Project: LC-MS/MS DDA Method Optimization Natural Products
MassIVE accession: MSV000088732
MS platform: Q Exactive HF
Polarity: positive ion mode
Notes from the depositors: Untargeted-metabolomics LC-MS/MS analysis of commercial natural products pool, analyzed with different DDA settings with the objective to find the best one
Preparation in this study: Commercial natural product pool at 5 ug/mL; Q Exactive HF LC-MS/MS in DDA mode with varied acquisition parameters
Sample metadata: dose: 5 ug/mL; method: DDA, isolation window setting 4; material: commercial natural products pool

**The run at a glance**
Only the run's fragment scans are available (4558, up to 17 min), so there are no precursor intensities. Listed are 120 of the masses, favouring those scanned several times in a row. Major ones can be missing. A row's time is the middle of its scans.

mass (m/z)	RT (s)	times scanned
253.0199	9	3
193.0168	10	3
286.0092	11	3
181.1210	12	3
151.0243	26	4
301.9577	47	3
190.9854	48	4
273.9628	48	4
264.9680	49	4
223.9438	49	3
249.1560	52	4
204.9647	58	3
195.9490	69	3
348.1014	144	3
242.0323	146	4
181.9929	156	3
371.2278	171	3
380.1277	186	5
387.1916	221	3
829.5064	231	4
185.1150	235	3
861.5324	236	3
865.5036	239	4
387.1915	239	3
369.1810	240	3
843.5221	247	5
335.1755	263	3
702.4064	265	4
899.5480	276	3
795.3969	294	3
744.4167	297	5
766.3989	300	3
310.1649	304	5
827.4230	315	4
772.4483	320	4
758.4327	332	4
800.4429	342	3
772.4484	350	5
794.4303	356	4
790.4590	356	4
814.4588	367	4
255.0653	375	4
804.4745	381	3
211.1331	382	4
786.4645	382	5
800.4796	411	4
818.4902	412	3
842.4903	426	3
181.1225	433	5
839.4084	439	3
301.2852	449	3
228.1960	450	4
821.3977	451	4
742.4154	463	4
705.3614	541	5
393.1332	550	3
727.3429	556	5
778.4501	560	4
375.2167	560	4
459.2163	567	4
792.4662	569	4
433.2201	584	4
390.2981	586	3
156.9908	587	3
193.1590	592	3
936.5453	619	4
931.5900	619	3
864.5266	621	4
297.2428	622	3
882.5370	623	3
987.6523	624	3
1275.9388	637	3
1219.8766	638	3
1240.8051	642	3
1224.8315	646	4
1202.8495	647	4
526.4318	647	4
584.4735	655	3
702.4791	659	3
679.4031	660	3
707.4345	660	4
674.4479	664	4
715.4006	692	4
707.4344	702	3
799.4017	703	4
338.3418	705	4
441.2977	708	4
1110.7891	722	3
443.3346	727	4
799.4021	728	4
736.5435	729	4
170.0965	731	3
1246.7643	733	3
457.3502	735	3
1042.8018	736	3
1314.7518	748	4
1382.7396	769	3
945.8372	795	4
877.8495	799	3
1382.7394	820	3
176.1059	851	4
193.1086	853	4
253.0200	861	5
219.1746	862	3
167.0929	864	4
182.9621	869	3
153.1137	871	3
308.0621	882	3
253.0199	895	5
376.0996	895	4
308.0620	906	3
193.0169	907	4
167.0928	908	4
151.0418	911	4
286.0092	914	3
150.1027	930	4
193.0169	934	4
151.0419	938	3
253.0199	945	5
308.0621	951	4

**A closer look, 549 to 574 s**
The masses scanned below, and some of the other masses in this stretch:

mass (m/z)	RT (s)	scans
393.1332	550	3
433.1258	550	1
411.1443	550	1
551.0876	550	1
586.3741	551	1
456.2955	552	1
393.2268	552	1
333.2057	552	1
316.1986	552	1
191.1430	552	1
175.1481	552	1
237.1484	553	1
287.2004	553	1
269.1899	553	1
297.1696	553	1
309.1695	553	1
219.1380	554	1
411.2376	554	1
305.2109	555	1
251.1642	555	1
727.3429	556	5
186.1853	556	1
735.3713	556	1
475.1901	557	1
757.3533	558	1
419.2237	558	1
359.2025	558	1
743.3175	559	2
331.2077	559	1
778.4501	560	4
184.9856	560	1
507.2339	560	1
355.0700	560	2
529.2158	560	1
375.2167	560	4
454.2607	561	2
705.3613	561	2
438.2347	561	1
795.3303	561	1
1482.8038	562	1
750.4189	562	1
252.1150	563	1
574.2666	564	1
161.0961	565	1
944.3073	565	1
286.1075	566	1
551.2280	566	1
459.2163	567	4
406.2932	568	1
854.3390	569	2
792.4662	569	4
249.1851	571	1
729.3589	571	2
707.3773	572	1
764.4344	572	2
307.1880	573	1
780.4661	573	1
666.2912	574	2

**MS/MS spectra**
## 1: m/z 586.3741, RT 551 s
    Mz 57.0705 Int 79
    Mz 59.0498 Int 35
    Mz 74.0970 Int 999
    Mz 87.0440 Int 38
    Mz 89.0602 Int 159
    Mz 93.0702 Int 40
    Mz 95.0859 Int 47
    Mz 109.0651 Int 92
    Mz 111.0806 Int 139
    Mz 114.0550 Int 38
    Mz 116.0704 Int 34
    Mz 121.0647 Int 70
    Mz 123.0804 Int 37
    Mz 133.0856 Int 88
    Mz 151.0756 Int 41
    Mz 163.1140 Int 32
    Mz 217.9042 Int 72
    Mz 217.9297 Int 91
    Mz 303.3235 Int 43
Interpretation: Tentative formulas, best first: C34H52NO7+, score 0.82. Under C34H52NO7+: assigned ions: 151.0756 C9H11O2+, 121.0647 C8H9O+, 111.0806 C7H11O+, 109.0651 C7H9O+, 95.0859 C7H11+, 93.0702 C7H9+, 74.0970 C4H12N+, 57.0705 C4H9+.

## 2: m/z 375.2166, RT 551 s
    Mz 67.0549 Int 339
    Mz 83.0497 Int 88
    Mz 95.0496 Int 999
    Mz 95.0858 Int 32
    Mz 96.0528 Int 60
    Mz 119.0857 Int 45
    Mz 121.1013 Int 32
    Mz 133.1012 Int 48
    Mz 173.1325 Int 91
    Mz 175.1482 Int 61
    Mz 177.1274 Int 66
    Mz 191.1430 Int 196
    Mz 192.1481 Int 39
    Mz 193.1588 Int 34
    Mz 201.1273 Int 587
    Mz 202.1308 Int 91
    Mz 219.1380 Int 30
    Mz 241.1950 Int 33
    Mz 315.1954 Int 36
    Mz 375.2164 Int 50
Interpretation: [M+H-2H2O]+ of C22H34O7; probably Forskolin, C=CC1(C)CC(=O)C2(O)C(C)(O1)C(OC(C)=O)C(O)C1C(C)(C)CCC(O)C12C or a near isomer.
Peak assignments: m/z 67.0549 C5H7+; m/z 83.0497 C5H7O+; m/z 95.0496 C6H7O+; m/z 119.0857 C9H11+; m/z 133.1012 C10H13+; m/z 173.1325 C13H17+; m/z 175.1482 C13H19+; m/z 177.1274 C12H17O+; m/z 191.1430 C13H19O+; m/z 201.1273 C14H17O+; m/z 375.2164 C22H31O5+ (precursor)
Possible structures (probability): 38% Forskolin, C=CC1(C)CC(=O)C2(O)C(C)(O1)C(OC(C)=O)C(O)C1C(C)(C)CCC(O)C12C as [M+H-2H2O]+; 14% C=CC1(C)CC(=O)C2(O)C(C)(O1)C(OC(C)=O)C=C1C(C)(C)CCC(O)C12C as [M+H-H2O]+; 11% Isoforskolin, C=CC1(C)CC(=O)C2(O)C(C)(O1)C(O)C(OC(C)=O)C1C(C)(C)CCC(O)C12C as [M+H-2H2O]+; 37% not listed

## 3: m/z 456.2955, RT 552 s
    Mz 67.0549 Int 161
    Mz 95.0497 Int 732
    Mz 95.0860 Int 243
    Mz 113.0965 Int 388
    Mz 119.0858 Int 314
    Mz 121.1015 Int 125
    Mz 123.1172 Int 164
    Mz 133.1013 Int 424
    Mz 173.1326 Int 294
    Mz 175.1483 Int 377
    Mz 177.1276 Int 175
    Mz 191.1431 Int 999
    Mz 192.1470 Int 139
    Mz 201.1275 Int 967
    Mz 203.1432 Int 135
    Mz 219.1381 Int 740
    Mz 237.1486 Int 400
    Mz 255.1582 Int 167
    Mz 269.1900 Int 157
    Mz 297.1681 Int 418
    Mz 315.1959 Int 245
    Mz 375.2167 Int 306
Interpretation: [M+NH4]+ of C24H38O7; a weak lead is C=CC1(C)CC(=O)C2(O)C(C)(O1)C(OC(=O)CCC)C(O)C1C(C)(C)CCC(O)C12C or something close to it.
Peak assignments: m/z 67.0549 C5H7+; m/z 95.0497 C6H7O+; m/z 95.0860 C7H11+; m/z 113.0965 C7H13O+; m/z 119.0858 C9H11+; m/z 121.1015 C9H13+; m/z 123.1172 C9H15+; m/z 133.1013 C10H13+; m/z 173.1326 C13H17+; m/z 175.1483 C13H19+; m/z 177.1276 C12H17O+; m/z 191.1431 C13H19O+; m/z 201.1275 C14H17O+; m/z 203.1432 C14H19O+; m/z 219.1381 C14H19O2+; m/z 237.1486 C14H21O3+; m/z 375.2167 C22H31O5+

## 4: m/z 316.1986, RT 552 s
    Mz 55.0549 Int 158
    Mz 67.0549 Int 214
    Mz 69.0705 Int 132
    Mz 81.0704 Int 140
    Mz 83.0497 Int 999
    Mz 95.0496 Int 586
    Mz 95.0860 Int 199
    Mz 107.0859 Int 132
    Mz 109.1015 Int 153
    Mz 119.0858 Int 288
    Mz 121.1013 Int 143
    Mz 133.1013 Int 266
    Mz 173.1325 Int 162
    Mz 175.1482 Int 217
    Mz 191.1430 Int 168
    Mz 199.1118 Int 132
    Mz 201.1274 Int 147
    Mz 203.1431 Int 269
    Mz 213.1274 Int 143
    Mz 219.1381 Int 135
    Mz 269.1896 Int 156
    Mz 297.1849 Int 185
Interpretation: Tentative composition C20H27O3+. The selected precursor is its M+1 isotope peak.

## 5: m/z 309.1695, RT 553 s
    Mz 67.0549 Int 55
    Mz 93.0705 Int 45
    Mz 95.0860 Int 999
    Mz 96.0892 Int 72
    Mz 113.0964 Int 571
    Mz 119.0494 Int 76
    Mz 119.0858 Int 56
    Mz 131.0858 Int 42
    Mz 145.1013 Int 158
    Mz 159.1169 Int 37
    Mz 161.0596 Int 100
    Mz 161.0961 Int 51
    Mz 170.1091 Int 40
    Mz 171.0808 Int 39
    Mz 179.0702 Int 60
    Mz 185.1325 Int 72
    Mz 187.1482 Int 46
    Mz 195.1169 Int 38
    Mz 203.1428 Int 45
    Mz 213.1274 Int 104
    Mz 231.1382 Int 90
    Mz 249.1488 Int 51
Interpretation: C17H25O5+; most likely C17H24O5 as [M+H]+. No structure assigned.
Peak assignments: m/z 67.0549 C5H7+; m/z 93.0705 C7H9+; m/z 95.0860 C7H11+; m/z 113.0964 C7H13O+; m/z 119.0494 C8H7O+; m/z 119.0858 C9H11+; m/z 131.0858 C10H11+; m/z 145.1013 C11H13+; m/z 161.0596 C10H9O2+; m/z 161.0961 C11H13O+; m/z 179.0702 C10H11O3+; m/z 185.1325 C14H17+; m/z 187.1482 C14H19+; m/z 203.1428 C14H19O+; m/z 213.1274 C15H17O+; m/z 231.1382 C15H19O2+; m/z 249.1488 C15H21O3+

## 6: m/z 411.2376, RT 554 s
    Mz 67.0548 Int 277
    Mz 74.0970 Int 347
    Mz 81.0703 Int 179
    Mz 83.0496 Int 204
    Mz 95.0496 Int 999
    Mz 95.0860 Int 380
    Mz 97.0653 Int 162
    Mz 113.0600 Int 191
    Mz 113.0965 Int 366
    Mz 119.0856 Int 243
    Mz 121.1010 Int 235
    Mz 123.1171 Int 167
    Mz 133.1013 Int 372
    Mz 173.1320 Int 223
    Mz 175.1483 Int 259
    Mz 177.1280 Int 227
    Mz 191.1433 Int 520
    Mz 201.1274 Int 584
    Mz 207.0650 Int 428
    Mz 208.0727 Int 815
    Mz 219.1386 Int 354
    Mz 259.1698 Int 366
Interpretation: [M+H]+ of C22H34O7; probably Forskolin, C=CC1(C)CC(=O)C2(O)C(C)(O1)C(OC(C)=O)C(O)C1C(C)(C)CCC(O)C12C or a near isomer. Likely class: Prenol lipids.
Peak assignments: m/z 67.0548 C5H7+; m/z 81.0703 C6H9+; m/z 83.0496 C5H7O+; m/z 95.0496 C6H7O+; m/z 95.0860 C7H11+; m/z 97.0653 C6H9O+; m/z 113.0600 C6H9O2+; m/z 113.0965 C7H13O+; m/z 119.0856 C9H11+; m/z 121.1010 C9H13+; m/z 123.1171 C9H15+; m/z 133.1013 C10H13+; m/z 173.1320 C13H17+; m/z 175.1483 C13H19+; m/z 177.1280 C12H17O+; m/z 191.1433 C13H19O+; m/z 201.1274 C14H17O+; m/z 207.0650 C11H11O4+; m/z 208.0727 C11H12O4+•; m/z 219.1386 C14H19O2+; m/z 259.1698 C17H23O2+
Possible structures for C22H34O7 [M+H]+ (probability): 18% Forskolin, C=CC1(C)CC(=O)C2(O)C(C)(O1)C(OC(C)=O)C(O)C1C(C)(C)CCC(O)C12C; 15% Isoforskolin, C=CC1(C)CC(=O)C2(O)C(C)(O1)C(O)C(OC(C)=O)C1C(C)(C)CCC(O)C12C; 9% C=CC1(C)CC(=O)C2(O)C3(C)C(O)CCC(C)(C)C3C(O)C(O)(C(C)=O)C2(C)O1; 4% C=CC1(C)CC(=O)C2(O1)C(C)(O)C(OC(C)=O)C(O)C1C(C)(C)CCC(O)C12C; 54% not listed

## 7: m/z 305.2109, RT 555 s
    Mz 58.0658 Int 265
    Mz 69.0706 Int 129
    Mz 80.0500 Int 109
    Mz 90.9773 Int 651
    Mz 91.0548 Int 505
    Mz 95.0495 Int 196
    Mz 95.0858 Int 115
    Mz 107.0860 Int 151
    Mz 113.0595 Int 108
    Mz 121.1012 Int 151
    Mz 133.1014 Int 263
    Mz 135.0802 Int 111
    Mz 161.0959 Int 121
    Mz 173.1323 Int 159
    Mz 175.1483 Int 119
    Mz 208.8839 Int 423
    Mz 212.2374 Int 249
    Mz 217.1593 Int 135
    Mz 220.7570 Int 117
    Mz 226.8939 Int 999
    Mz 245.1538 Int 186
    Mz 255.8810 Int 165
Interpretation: Tentative composition C19H29O3+.

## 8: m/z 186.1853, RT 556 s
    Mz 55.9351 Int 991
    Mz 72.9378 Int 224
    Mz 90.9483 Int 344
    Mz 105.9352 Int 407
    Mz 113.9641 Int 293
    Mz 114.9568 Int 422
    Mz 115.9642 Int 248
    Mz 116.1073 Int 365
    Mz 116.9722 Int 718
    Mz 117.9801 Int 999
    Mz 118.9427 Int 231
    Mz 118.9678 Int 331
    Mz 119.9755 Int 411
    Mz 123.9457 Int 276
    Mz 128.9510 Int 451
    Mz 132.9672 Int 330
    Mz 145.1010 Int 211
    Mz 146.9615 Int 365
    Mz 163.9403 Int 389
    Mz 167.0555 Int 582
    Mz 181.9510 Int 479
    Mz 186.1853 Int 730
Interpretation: C11H24NO+; most likely C11H23NO as [M+H]+. No structure assigned. Much of the strong signal is not assigned to this ion.

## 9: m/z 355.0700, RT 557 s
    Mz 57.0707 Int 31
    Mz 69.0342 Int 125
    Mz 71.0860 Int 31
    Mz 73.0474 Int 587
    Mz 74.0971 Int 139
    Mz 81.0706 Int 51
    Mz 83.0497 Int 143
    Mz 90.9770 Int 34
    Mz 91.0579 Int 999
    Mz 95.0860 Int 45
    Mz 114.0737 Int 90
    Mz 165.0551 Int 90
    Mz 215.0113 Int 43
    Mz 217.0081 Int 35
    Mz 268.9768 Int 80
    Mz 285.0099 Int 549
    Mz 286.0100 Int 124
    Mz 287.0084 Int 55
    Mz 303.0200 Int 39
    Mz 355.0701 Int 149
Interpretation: Reads as siloxane background ion.

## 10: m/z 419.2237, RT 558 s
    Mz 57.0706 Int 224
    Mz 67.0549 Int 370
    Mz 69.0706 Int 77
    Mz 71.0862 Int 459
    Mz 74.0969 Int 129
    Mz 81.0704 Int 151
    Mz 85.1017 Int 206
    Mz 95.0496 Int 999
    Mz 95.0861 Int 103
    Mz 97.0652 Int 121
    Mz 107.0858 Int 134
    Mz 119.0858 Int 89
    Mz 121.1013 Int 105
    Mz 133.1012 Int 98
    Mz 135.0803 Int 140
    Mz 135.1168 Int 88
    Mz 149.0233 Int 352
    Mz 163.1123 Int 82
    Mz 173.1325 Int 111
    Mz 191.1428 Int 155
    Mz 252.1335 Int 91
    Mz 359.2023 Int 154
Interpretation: Neutral losses: C2H4O2 to 359.2023. Small ions: 173.1325 C13H17+, 163.1123 C11H15O+, 149.0233 C8H5O3+, 135.1168 C10H15+, 135.0803 C9H11O+, 133.1012 C10H13+, 121.1013 C9H13+, 119.0858 C9H11+, 107.0858 C8H11+, 97.0652 C6H9O+, 95.0861 C7H11+, 95.0496 C6H7O+, 85.1017 C6H13+, 81.0704 C6H9+, 74.0969 C4H12N+.

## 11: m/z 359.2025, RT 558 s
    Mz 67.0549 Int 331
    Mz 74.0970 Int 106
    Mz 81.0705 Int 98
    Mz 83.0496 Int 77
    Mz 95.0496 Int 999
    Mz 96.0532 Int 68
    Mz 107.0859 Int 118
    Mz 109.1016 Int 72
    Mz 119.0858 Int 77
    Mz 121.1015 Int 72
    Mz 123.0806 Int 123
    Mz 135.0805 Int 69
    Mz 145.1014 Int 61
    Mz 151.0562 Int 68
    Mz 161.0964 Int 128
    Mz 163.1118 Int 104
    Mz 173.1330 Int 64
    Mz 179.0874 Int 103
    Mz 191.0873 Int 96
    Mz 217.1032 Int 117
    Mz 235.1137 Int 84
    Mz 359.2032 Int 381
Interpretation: Small ions: 173.1330 C13H17+, 163.1118 C11H15O+, 145.1014 C11H13+, 135.0805 C9H11O+, 123.0806 C8H11O+, 121.1015 C9H13+, 119.0858 C9H11+, 109.1016 C8H13+, 107.0859 C8H11+, 95.0496 C6H7O+, 83.0496 C5H7O+.

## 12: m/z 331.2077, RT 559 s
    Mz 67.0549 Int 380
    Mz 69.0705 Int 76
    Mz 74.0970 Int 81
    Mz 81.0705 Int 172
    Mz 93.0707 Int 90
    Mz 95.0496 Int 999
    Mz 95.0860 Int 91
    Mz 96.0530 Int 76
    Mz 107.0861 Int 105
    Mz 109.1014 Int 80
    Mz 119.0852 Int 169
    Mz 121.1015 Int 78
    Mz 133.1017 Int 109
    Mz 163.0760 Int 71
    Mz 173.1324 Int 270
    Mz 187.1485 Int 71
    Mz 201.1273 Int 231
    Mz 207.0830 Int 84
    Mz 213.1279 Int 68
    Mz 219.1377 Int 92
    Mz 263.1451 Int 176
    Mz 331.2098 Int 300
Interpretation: Neutral losses: C5H8 to 263.1451. Small ions: 173.1324 C13H17+, 133.1017 C10H13+, 121.1015 C9H13+, 109.1014 C8H13+, 107.0861 C8H11+, 95.0860 C7H11+, 95.0496 C6H7O+, 74.0970 C4H12N+.

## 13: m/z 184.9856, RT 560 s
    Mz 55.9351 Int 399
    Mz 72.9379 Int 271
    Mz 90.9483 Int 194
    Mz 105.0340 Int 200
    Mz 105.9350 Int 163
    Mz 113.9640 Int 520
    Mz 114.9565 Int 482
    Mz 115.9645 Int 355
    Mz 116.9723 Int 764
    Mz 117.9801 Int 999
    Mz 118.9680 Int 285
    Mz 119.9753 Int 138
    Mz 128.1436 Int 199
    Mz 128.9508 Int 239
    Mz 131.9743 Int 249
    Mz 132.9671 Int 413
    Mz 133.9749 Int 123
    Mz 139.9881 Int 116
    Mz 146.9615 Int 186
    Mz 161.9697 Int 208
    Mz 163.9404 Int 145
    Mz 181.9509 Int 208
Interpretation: Reads as inorganic or metal-containing ion.

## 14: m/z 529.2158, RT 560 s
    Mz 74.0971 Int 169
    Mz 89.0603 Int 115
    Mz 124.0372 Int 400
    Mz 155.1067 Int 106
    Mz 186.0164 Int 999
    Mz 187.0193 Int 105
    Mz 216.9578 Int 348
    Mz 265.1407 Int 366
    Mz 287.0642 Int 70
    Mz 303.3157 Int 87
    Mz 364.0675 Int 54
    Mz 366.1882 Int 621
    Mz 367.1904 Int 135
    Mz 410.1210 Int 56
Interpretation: [M+Na]+ of C25H34N2O9; a weak lead is Antimycin A4a, CCCCC1C(=O)OC(C)C(NC(=O)c2cccc(NC=O)c2O)C(=O)OC(C)C1OC(=O)C(C)C or something close to it.
Peak assignments: m/z 74.0971 C4H12N+; m/z 89.0603 C4H9O2+; m/z 124.0372 C4H7NNaO2+; m/z 155.1067 C9H15O2+; m/z 186.0164 C8H5NNaO3+; m/z 287.0642 C12H12N2NaO5+; m/z 364.0675 C16H14NO9+; m/z 366.1882 C17H29NNaO6+; m/z 410.1210 C20H21NNaO7+
Possible structures for C25H34N2O9 [M+Na]+ (probability): 18% Antimycin A4a, CCCCC1C(=O)OC(C)C(NC(=O)c2cccc(NC=O)c2O)C(=O)OC(C)C1OC(=O)C(C)C; 18% Antimycin A4, CCCCC1C(=O)OC(C)C(NC(=O)c2cccc(NC=O)c2O)C(=O)OC(C)C1OC(=O)CCC; 3% CCCCC1C(=O)OC(C)C(NC(=O)c2cccc(NC=O)c2O)C(=O)OCC1OC(=O)CC(C)C; 61% not listed

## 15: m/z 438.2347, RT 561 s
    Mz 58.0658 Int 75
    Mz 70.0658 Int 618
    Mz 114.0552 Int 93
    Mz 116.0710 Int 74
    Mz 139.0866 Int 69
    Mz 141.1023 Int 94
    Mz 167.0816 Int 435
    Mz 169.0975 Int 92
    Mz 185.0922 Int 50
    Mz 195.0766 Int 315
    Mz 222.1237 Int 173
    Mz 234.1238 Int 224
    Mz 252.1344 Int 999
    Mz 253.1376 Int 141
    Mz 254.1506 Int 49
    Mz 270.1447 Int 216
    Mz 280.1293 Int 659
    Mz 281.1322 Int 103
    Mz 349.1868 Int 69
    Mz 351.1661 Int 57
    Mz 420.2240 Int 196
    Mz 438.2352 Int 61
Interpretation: C20H32N5O6+; most likely C20H31N5O6 as [M+H]+. No structure assigned.
Peak assignments: m/z 58.0658 C3H8N+; m/z 70.0658 C4H8N+; m/z 114.0552 C5H8NO2+; m/z 116.0710 C5H10NO2+; m/z 139.0866 C7H11N2O+; m/z 141.1023 C7H13N2O+; m/z 167.0816 C8H11N2O2+; m/z 169.0975 C8H13N2O2+; m/z 185.0922 C8H13N2O3+; m/z 195.0766 C9H11N2O3+; m/z 222.1237 C11H16N3O2+; m/z 234.1238 C12H16N3O2+; m/z 252.1344 C12H18N3O3+; m/z 254.1506 C12H20N3O3+; m/z 270.1447 C12H20N3O4+; m/z 280.1293 C13H18N3O4+; m/z 349.1868 C17H25N4O4+; m/z 351.1661 C16H23N4O5+; m/z 420.2240 C20H30N5O5+; m/z 438.2352 C20H32N5O6+ (precursor)
Possible structures for C20H31N5O6 [M+H]+ (probability): 23% CC1NC(=O)C(C)N(C)C(=O)C2CCCN2C(=O)C(N)COC(=O)C2CCCN2C1=O; 77% not listed

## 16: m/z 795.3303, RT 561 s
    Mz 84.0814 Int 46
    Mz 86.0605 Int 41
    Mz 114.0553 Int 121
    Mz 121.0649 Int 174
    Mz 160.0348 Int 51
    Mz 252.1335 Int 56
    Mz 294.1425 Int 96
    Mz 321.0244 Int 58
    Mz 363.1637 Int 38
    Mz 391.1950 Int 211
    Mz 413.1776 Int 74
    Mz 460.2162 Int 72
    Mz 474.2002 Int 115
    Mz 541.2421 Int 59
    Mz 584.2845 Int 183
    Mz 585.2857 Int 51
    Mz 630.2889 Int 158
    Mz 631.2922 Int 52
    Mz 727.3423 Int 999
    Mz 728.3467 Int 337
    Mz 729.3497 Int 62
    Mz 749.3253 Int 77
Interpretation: Small ions: 121.0649 C8H9O+, 114.0553 C5H8NO2+.

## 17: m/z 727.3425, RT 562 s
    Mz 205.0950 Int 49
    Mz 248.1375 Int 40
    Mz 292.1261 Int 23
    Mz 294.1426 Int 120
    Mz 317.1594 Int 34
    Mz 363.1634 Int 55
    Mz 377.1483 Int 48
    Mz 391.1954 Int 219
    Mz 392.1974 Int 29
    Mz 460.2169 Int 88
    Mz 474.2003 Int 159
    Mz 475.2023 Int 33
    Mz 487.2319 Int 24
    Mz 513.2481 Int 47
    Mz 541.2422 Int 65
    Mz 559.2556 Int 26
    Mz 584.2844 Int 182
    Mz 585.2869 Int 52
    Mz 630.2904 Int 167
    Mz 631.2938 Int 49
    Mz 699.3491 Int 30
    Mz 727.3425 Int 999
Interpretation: [M+Na]+ of C37H48N6O8; a weak lead is Antibiotic A-54556B, CC=CC=CC=CC(=O)NC(Cc1ccccc1)C(=O)NC1COC(=O)C2CCCN2C(=O)C(C)NC(=O)C(C)N(C)C(=O)C2CCCN2C1=O or something close to it.
Peak assignments: m/z 205.0950 C9H14N2NaO2+; m/z 248.1375 C11H19N3NaO2+; m/z 292.1261 C9H18N5O6+; m/z 294.1426 C12H21N3NaO4+; m/z 391.1954 C17H28N4NaO5+; m/z 460.2169 C20H31N5NaO6+; m/z 559.2556 C31H35N4O6+; m/z 584.2844 C31H39N5NaO5+; m/z 630.2904 C32H41N5NaO7+; m/z 699.3491 C36H48N6NaO7+; m/z 727.3425 C37H48N6NaO8+ (precursor)

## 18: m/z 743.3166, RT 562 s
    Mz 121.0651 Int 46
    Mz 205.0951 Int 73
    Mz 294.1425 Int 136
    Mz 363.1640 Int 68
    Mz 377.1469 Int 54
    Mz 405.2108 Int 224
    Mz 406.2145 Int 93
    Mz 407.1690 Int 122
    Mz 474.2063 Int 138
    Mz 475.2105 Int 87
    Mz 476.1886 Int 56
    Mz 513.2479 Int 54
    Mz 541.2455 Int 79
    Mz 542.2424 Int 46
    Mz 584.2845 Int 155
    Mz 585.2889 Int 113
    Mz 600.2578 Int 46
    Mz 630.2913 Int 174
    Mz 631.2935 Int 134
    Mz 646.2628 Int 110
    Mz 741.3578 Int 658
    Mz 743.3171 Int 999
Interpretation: Comes out with scan 17, and together they fit one molecule, C37H48N6O8, as [M+Na]+ there and [M+K]+ here. That would make the ion C37H48KN6O8+.
Peak assignments: m/z 121.0651 C8H9O+; m/z 363.1640 C12H28KN4O6+; m/z 542.2424 C30H37KN3O4+; m/z 584.2845 C28H43KN5O6+; m/z 585.2889 C35H40KN5O+•; m/z 600.2578 C31H39KN5O5+; m/z 631.2935 C36H42KN5O3+•; m/z 646.2628 C32H41KN5O7+; m/z 743.3171 C37H48KN6O8+ (precursor)

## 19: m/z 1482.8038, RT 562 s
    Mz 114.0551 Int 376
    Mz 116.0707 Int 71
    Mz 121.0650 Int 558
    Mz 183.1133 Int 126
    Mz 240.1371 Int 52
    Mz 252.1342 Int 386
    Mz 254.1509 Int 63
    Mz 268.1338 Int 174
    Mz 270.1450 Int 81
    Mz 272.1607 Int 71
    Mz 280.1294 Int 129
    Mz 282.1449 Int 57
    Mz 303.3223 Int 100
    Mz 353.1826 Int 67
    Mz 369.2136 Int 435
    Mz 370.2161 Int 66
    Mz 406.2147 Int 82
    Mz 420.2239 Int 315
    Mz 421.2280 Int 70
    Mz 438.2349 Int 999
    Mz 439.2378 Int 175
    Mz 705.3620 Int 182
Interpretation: Small ions: 121.0650 C8H9O+, 116.0707 C5H10NO2+, 114.0551 C5H8NO2+.

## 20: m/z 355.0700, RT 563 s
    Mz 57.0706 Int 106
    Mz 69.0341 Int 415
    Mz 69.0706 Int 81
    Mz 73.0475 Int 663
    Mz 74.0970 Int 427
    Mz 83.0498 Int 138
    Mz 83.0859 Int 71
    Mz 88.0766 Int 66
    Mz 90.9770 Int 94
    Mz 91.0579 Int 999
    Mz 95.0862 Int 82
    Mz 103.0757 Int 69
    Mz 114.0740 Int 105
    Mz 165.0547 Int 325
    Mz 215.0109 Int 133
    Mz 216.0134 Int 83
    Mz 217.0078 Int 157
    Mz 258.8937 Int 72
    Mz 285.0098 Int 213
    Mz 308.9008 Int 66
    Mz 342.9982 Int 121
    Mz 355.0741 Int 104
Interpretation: Reads as siloxane background ion. A better scan would help confirm this.

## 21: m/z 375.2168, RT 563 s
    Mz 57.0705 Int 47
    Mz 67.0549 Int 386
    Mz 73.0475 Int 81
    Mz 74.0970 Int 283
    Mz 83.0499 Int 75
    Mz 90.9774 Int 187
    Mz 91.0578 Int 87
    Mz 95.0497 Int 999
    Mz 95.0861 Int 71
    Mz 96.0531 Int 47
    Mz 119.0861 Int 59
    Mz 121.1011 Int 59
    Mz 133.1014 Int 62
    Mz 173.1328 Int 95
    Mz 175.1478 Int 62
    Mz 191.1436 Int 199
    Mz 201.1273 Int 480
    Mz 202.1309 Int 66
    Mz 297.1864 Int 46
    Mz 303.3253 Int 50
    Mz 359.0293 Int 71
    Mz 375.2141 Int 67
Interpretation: [M+H-2H2O]+ of C22H34O7; a weak lead is Forskolin, C=CC1(C)CC(=O)C2(O)C(C)(O1)C(OC(C)=O)C(O)C1C(C)(C)CCC(O)C12C or something close to it. Likely class: Prenol lipids.
Peak assignments: m/z 57.0705 C4H9+; m/z 67.0549 C5H7+; m/z 83.0499 C5H7O+; m/z 95.0497 C6H7O+; m/z 95.0861 C7H11+; m/z 119.0861 C9H11+; m/z 121.1011 C9H13+; m/z 133.1014 C10H13+; m/z 173.1328 C13H17+; m/z 175.1478 C13H19+; m/z 191.1436 C13H19O+; m/z 201.1273 C14H17O+; m/z 375.2141 C22H31O5+ (precursor)
Possible structures (probability): 30% Forskolin, C=CC1(C)CC(=O)C2(O)C(C)(O1)C(OC(C)=O)C(O)C1C(C)(C)CCC(O)C12C as [M+H-2H2O]+; 12% Isoforskolin, C=CC1(C)CC(=O)C2(O)C(C)(O1)C(O)C(OC(C)=O)C1C(C)(C)CCC(O)C12C as [M+H-2H2O]+; 9% C=CC1(C)CC(=O)C2(O)C(C)(O1)C(OC(C)=O)C=C1C(C)(C)CCC(O)C12C as [M+H-H2O]+; 49% not listed

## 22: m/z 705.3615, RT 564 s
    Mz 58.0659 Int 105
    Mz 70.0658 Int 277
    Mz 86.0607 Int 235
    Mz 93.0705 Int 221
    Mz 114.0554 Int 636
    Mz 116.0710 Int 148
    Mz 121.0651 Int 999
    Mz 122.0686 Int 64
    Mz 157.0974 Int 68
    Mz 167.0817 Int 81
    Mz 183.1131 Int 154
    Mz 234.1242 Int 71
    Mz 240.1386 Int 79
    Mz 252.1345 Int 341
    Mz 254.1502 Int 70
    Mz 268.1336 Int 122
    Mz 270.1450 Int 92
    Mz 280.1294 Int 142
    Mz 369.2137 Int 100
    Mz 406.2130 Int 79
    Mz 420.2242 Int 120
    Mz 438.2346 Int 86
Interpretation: Comes out with scan 17, and the two masses fit one molecule, C37H48N6O8, as [M+Na]+ there and [M+H]+ here. [M+H]+ of C37H48N6O8; a weak lead is Antibiotic A-54556B, CC=CC=CC=CC(=O)NC(Cc1ccccc1)C(=O)NC1COC(=O)C2CCCN2C(=O)C(C)NC(=O)C(C)N(C)C(=O)C2CCCN2C1=O or something close to it.
Peak assignments: m/z 58.0659 C3H8N+; m/z 70.0658 C4H8N+; m/z 86.0607 C4H8NO+; m/z 93.0705 C7H9+; m/z 114.0554 C5H8NO2+; m/z 116.0710 C5H10NO2+; m/z 121.0651 C8H9O+; m/z 157.0974 C7H13N2O2+; m/z 167.0817 C8H11N2O2+; m/z 183.1131 C9H15N2O2+; m/z 234.1242 C12H16N3O2+; m/z 240.1386 C16H18NO+; m/z 252.1345 C12H18N3O3+; m/z 254.1502 C12H20N3O3+; m/z 268.1336 C17H18NO2+; m/z 270.1450 C12H20N3O4+; m/z 280.1294 C13H18N3O4+; m/z 369.2137 C17H29N4O5+; m/z 406.2130 C24H28N3O3+; m/z 420.2242 C20H30N5O5+; m/z 438.2346 C20H32N5O6+

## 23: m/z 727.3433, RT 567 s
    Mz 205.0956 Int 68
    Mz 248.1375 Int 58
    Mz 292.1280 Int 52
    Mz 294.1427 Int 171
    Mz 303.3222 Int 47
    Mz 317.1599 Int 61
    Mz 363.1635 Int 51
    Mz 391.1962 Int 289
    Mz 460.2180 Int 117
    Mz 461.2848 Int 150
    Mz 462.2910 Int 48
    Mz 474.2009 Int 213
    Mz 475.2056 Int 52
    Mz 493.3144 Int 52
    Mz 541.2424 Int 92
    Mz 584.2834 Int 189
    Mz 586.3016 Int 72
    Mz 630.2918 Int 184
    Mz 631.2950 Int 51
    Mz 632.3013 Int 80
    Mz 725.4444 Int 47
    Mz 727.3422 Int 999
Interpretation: [M+Na]+ of C37H48N6O8; a weak lead is Antibiotic A-54556B, CC=CC=CC=CC(=O)NC(Cc1ccccc1)C(=O)NC1COC(=O)C2CCCN2C(=O)C(C)NC(=O)C(C)N(C)C(=O)C2CCCN2C1=O or something close to it.
Peak assignments: m/z 205.0956 C9H14N2NaO2+; m/z 248.1375 C11H19N3NaO2+; m/z 292.1280 C12H19N3NaO4+; m/z 294.1427 C12H21N3NaO4+; m/z 317.1599 C15H25O7+; m/z 391.1962 C17H28N4NaO5+; m/z 460.2180 C20H31N5NaO6+; m/z 474.2009 C25H29N3NaO5+; m/z 727.3422 C37H48N6NaO8+ (precursor)

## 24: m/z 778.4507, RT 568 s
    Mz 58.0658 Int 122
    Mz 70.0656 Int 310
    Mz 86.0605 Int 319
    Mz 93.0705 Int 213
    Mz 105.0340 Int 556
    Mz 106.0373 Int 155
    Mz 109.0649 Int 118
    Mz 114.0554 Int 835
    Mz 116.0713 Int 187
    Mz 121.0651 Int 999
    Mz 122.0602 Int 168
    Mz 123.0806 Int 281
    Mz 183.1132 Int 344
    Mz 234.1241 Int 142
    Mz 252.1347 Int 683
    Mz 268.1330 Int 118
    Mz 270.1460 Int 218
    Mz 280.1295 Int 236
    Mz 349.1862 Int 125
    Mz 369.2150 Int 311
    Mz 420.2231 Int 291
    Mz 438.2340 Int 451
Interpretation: Small ions: 123.0806 C8H11O+, 122.0602 C7H8NO+, 121.0651 C8H9O+, 114.0554 C5H8NO2+, 109.0649 C7H9O+, 93.0705 C7H9+, 86.0605 C4H8NO+, 70.0656 C4H8N+.

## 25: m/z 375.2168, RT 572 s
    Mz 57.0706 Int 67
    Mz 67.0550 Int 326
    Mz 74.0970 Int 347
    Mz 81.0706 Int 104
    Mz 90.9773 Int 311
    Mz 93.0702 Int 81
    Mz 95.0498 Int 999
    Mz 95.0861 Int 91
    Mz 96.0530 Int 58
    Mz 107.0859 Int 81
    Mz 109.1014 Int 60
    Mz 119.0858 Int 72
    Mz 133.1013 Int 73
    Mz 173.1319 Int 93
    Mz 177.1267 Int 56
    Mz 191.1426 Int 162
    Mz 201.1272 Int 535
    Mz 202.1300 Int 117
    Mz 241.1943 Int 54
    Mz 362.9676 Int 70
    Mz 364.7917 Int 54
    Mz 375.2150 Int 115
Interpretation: [M+H-2H2O]+ of C22H34O7; a weak lead is Forskolin, C=CC1(C)CC(=O)C2(O)C(C)(O1)C(OC(C)=O)C(O)C1C(C)(C)CCC(O)C12C or something close to it.
Peak assignments: m/z 57.0706 C4H9+; m/z 67.0550 C5H7+; m/z 81.0706 C6H9+; m/z 93.0702 C7H9+; m/z 95.0498 C6H7O+; m/z 95.0861 C7H11+; m/z 107.0859 C8H11+; m/z 109.1014 C8H13+; m/z 119.0858 C9H11+; m/z 133.1013 C10H13+; m/z 173.1319 C13H17+; m/z 177.1267 C12H17O+; m/z 191.1426 C13H19O+; m/z 201.1272 C14H17O+; m/z 375.2150 C22H31O5+ (precursor)
Possible structures (probability): 30% Forskolin, C=CC1(C)CC(=O)C2(O)C(C)(O1)C(OC(C)=O)C(O)C1C(C)(C)CCC(O)C12C as [M+H-2H2O]+; 12% Isoforskolin, C=CC1(C)CC(=O)C2(O)C(C)(O1)C(O)C(OC(C)=O)C1C(C)(C)CCC(O)C12C as [M+H-2H2O]+; 9% C=CC1(C)CC(=O)C2(O)C(C)(O1)C(OC(C)=O)C=C1C(C)(C)CCC(O)C12C as [M+H-H2O]+; 49% not listed

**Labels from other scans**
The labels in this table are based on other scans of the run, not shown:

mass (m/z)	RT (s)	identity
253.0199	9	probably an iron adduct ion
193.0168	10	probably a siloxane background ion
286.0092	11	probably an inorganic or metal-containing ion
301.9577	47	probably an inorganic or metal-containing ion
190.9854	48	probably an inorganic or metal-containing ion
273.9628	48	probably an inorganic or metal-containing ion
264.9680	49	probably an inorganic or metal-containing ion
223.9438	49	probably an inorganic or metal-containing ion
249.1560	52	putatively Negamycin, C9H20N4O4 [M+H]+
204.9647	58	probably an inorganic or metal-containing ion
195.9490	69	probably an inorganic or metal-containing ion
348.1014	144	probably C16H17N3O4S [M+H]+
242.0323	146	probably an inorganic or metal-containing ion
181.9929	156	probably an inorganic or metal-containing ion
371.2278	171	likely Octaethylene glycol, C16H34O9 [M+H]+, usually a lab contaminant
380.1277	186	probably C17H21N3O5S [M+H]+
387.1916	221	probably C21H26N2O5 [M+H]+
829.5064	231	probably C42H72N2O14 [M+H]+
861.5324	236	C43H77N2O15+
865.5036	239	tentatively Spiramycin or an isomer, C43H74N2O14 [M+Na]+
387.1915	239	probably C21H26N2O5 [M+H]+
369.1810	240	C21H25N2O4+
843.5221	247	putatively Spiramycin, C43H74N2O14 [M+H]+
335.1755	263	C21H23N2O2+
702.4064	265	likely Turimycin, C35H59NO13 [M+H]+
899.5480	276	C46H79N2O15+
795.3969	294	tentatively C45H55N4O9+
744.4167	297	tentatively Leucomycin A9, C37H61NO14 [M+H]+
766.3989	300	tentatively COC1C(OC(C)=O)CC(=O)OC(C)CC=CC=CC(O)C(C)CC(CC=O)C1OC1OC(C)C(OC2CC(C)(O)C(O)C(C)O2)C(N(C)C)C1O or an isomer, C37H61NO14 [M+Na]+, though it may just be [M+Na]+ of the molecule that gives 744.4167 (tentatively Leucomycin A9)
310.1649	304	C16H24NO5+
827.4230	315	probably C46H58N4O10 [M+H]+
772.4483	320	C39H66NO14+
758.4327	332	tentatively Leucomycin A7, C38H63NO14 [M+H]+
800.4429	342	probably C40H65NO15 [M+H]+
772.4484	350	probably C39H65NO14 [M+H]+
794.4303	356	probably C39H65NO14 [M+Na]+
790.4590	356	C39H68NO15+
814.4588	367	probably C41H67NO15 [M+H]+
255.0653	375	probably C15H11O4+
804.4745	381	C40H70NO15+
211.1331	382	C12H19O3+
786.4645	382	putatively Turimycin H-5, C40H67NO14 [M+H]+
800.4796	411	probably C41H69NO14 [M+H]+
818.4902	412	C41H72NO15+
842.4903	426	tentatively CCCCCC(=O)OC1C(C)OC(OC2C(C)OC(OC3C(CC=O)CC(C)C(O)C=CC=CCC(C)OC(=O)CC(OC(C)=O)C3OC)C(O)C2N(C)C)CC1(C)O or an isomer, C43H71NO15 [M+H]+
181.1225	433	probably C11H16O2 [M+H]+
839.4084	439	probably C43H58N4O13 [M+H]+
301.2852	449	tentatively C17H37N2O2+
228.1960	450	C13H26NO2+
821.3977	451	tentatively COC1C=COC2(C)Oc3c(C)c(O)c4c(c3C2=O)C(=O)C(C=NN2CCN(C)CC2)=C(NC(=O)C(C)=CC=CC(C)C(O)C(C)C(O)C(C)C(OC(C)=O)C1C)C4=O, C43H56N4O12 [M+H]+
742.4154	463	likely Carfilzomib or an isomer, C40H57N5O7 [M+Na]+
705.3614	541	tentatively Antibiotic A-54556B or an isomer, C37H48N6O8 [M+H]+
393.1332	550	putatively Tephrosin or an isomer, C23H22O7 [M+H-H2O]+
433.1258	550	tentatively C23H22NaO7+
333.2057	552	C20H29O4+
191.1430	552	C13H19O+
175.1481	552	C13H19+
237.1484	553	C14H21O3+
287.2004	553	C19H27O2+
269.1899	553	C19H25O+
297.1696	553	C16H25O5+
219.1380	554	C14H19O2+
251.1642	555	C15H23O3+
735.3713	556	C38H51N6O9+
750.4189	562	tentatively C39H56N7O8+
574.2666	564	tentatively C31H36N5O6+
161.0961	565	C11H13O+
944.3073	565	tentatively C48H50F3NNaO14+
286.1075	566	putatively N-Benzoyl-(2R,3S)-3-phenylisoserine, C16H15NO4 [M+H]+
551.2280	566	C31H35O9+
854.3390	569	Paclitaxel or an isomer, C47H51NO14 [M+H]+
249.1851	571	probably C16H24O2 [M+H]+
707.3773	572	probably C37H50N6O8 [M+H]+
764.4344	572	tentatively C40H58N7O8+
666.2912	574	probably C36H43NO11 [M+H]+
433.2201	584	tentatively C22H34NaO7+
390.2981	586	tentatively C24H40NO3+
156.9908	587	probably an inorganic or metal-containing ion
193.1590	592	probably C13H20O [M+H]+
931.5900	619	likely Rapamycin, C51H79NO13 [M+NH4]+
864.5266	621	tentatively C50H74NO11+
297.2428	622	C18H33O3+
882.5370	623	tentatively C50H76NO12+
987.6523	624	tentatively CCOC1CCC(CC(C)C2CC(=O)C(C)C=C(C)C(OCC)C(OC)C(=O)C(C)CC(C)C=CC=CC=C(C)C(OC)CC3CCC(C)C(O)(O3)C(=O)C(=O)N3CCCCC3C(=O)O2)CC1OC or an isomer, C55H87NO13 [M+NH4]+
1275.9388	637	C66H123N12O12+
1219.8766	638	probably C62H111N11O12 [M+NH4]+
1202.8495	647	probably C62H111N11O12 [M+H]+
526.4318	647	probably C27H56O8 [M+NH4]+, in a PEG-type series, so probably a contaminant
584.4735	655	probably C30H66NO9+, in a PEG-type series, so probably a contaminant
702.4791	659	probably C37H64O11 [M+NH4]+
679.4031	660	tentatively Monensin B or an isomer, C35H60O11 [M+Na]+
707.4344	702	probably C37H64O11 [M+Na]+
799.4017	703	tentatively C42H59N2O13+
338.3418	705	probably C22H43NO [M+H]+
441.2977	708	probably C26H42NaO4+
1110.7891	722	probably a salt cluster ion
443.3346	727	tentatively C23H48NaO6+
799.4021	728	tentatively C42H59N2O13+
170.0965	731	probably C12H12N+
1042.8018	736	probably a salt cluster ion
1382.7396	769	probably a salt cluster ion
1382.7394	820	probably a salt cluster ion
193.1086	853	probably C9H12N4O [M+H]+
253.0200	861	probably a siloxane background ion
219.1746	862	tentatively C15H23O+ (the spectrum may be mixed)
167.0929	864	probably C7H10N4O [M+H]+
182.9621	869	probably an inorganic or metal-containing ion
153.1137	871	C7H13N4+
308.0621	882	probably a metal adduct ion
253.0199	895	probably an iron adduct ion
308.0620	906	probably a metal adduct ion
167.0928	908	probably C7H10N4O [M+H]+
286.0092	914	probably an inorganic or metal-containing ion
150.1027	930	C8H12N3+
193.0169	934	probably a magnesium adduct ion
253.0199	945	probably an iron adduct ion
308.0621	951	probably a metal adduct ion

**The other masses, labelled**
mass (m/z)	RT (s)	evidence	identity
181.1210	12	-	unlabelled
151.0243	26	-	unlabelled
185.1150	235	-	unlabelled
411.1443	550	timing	probably [M+H]+ of the molecule that gives 393.1332 (putatively Tephrosin or an isomer)
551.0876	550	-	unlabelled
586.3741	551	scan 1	unlabelled
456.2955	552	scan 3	tentatively C=CC1(C)CC(=O)C2(O)C(C)(O1)C(OC(=O)CCC)C(O)C1C(C)(C)CCC(O)C12C or an isomer, C24H38O7 [M+NH4]+
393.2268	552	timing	probably [M+H-H2O]+ of the molecule that gives 411.2376 (likely Forskolin or an isomer)
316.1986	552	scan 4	perhaps an isotope peak of C20H27O3+
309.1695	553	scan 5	probably C17H24O5 [M+H]+
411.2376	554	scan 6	likely Forskolin or an isomer, C22H34O7 [M+H]+
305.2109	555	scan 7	tentatively C19H29O3+
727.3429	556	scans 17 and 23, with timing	probably [M+Na]+ of the molecule that gives 705.3613 (tentatively Antibiotic A-54556B or an isomer)
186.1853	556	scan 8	probably C11H23NO [M+H]+ (the spectrum may be mixed)
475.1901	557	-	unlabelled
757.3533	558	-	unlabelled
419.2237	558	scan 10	unlabelled
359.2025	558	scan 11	unlabelled
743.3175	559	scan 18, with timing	probably [M+K]+ of the molecule that gives 705.3613 (tentatively Antibiotic A-54556B or an isomer)
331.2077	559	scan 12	unlabelled
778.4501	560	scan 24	unlabelled
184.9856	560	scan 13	probably an inorganic or metal-containing ion
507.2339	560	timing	probably [M+H]+ of the molecule that gives 529.2158 (tentatively Antimycin A4a or an isomer)
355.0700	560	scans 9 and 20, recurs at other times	probably a siloxane background ion (perhaps background, or a peak's tail)
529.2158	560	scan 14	tentatively Antimycin A4a or an isomer, C25H34N2O9 [M+Na]+
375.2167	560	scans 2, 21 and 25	likely Forskolin or an isomer, C22H34O7 [M+H-2H2O]+
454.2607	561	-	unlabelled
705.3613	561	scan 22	tentatively Antibiotic A-54556B or an isomer, C37H48N6O8 [M+H]+
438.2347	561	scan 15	probably C20H31N5O6 [M+H]+
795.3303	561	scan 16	unlabelled
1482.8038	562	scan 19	unlabelled
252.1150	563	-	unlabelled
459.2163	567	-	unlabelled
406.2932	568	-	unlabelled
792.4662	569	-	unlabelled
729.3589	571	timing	probably [M+Na]+ of the molecule that gives 707.3773 (C37H50N6O8)
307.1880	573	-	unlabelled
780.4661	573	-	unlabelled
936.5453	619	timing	probably [M+Na]+ of the molecule that gives 931.5900 (likely Rapamycin)
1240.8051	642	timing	probably [M+K]+ of the molecule that gives 1202.8495 (C62H111N11O12)
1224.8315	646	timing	probably [M+Na]+ of the molecule that gives 1202.8495 (C62H111N11O12)
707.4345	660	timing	probably [M+Na]+ of the molecule that gives 702.4791 (C37H64O11)
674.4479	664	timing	probably [M+NH4]+ of the molecule that gives 679.4031 (tentatively Monensin B or an isomer)
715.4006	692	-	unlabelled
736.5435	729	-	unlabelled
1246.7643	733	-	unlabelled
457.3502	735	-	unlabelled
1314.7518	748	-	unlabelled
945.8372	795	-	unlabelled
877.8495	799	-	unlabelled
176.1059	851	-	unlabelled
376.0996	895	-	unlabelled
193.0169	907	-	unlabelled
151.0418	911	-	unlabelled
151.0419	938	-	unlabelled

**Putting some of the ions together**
- At 550 s, 2 masses probably come from one molecule, putatively Tephrosin or an isomer (C23H22O7): 393.1332 [M+H-H2O]+ and 411.1443 [M+H]+.
- At 554 s, 2 masses probably come from one molecule, likely Forskolin or an isomer (C22H34O7): 411.2376 [M+H]+ and 393.2268 [M+H-H2O]+.
- At 560 s, 2 masses probably come from one molecule, tentatively Antimycin A4a or an isomer (C25H34N2O9): 529.2158 [M+Na]+ and 507.2339 [M+H]+.
- At 561 s, 3 masses probably come from one molecule, tentatively Antibiotic A-54556B or an isomer (C37H48N6O8): 705.3613 [M+H]+, 727.3429 [M+Na]+ and 743.3175 [M+K]+.
- At 572 s, 2 masses probably come from one molecule, C37H50N6O8: 707.3773 [M+H]+ and 729.3589 [M+Na]+.
- At 619 s, 2 masses probably come from one molecule, likely Rapamycin (C51H79NO13): 931.5900 [M+NH4]+ and 936.5453 [M+Na]+.
- At 647 s, 3 masses probably come from one molecule, C62H111N11O12: 1202.8495 [M+H]+, 1224.8315 [M+Na]+ and 1240.8051 [M+K]+.
- At 659 s, 2 masses probably come from one molecule, C37H64O11: 702.4791 [M+NH4]+ and 707.4345 [M+Na]+.
- At 660 s, 2 masses probably come from one molecule, tentatively Monensin B or an isomer (C35H60O11): 679.4031 [M+Na]+ and 674.4479 [M+NH4]+.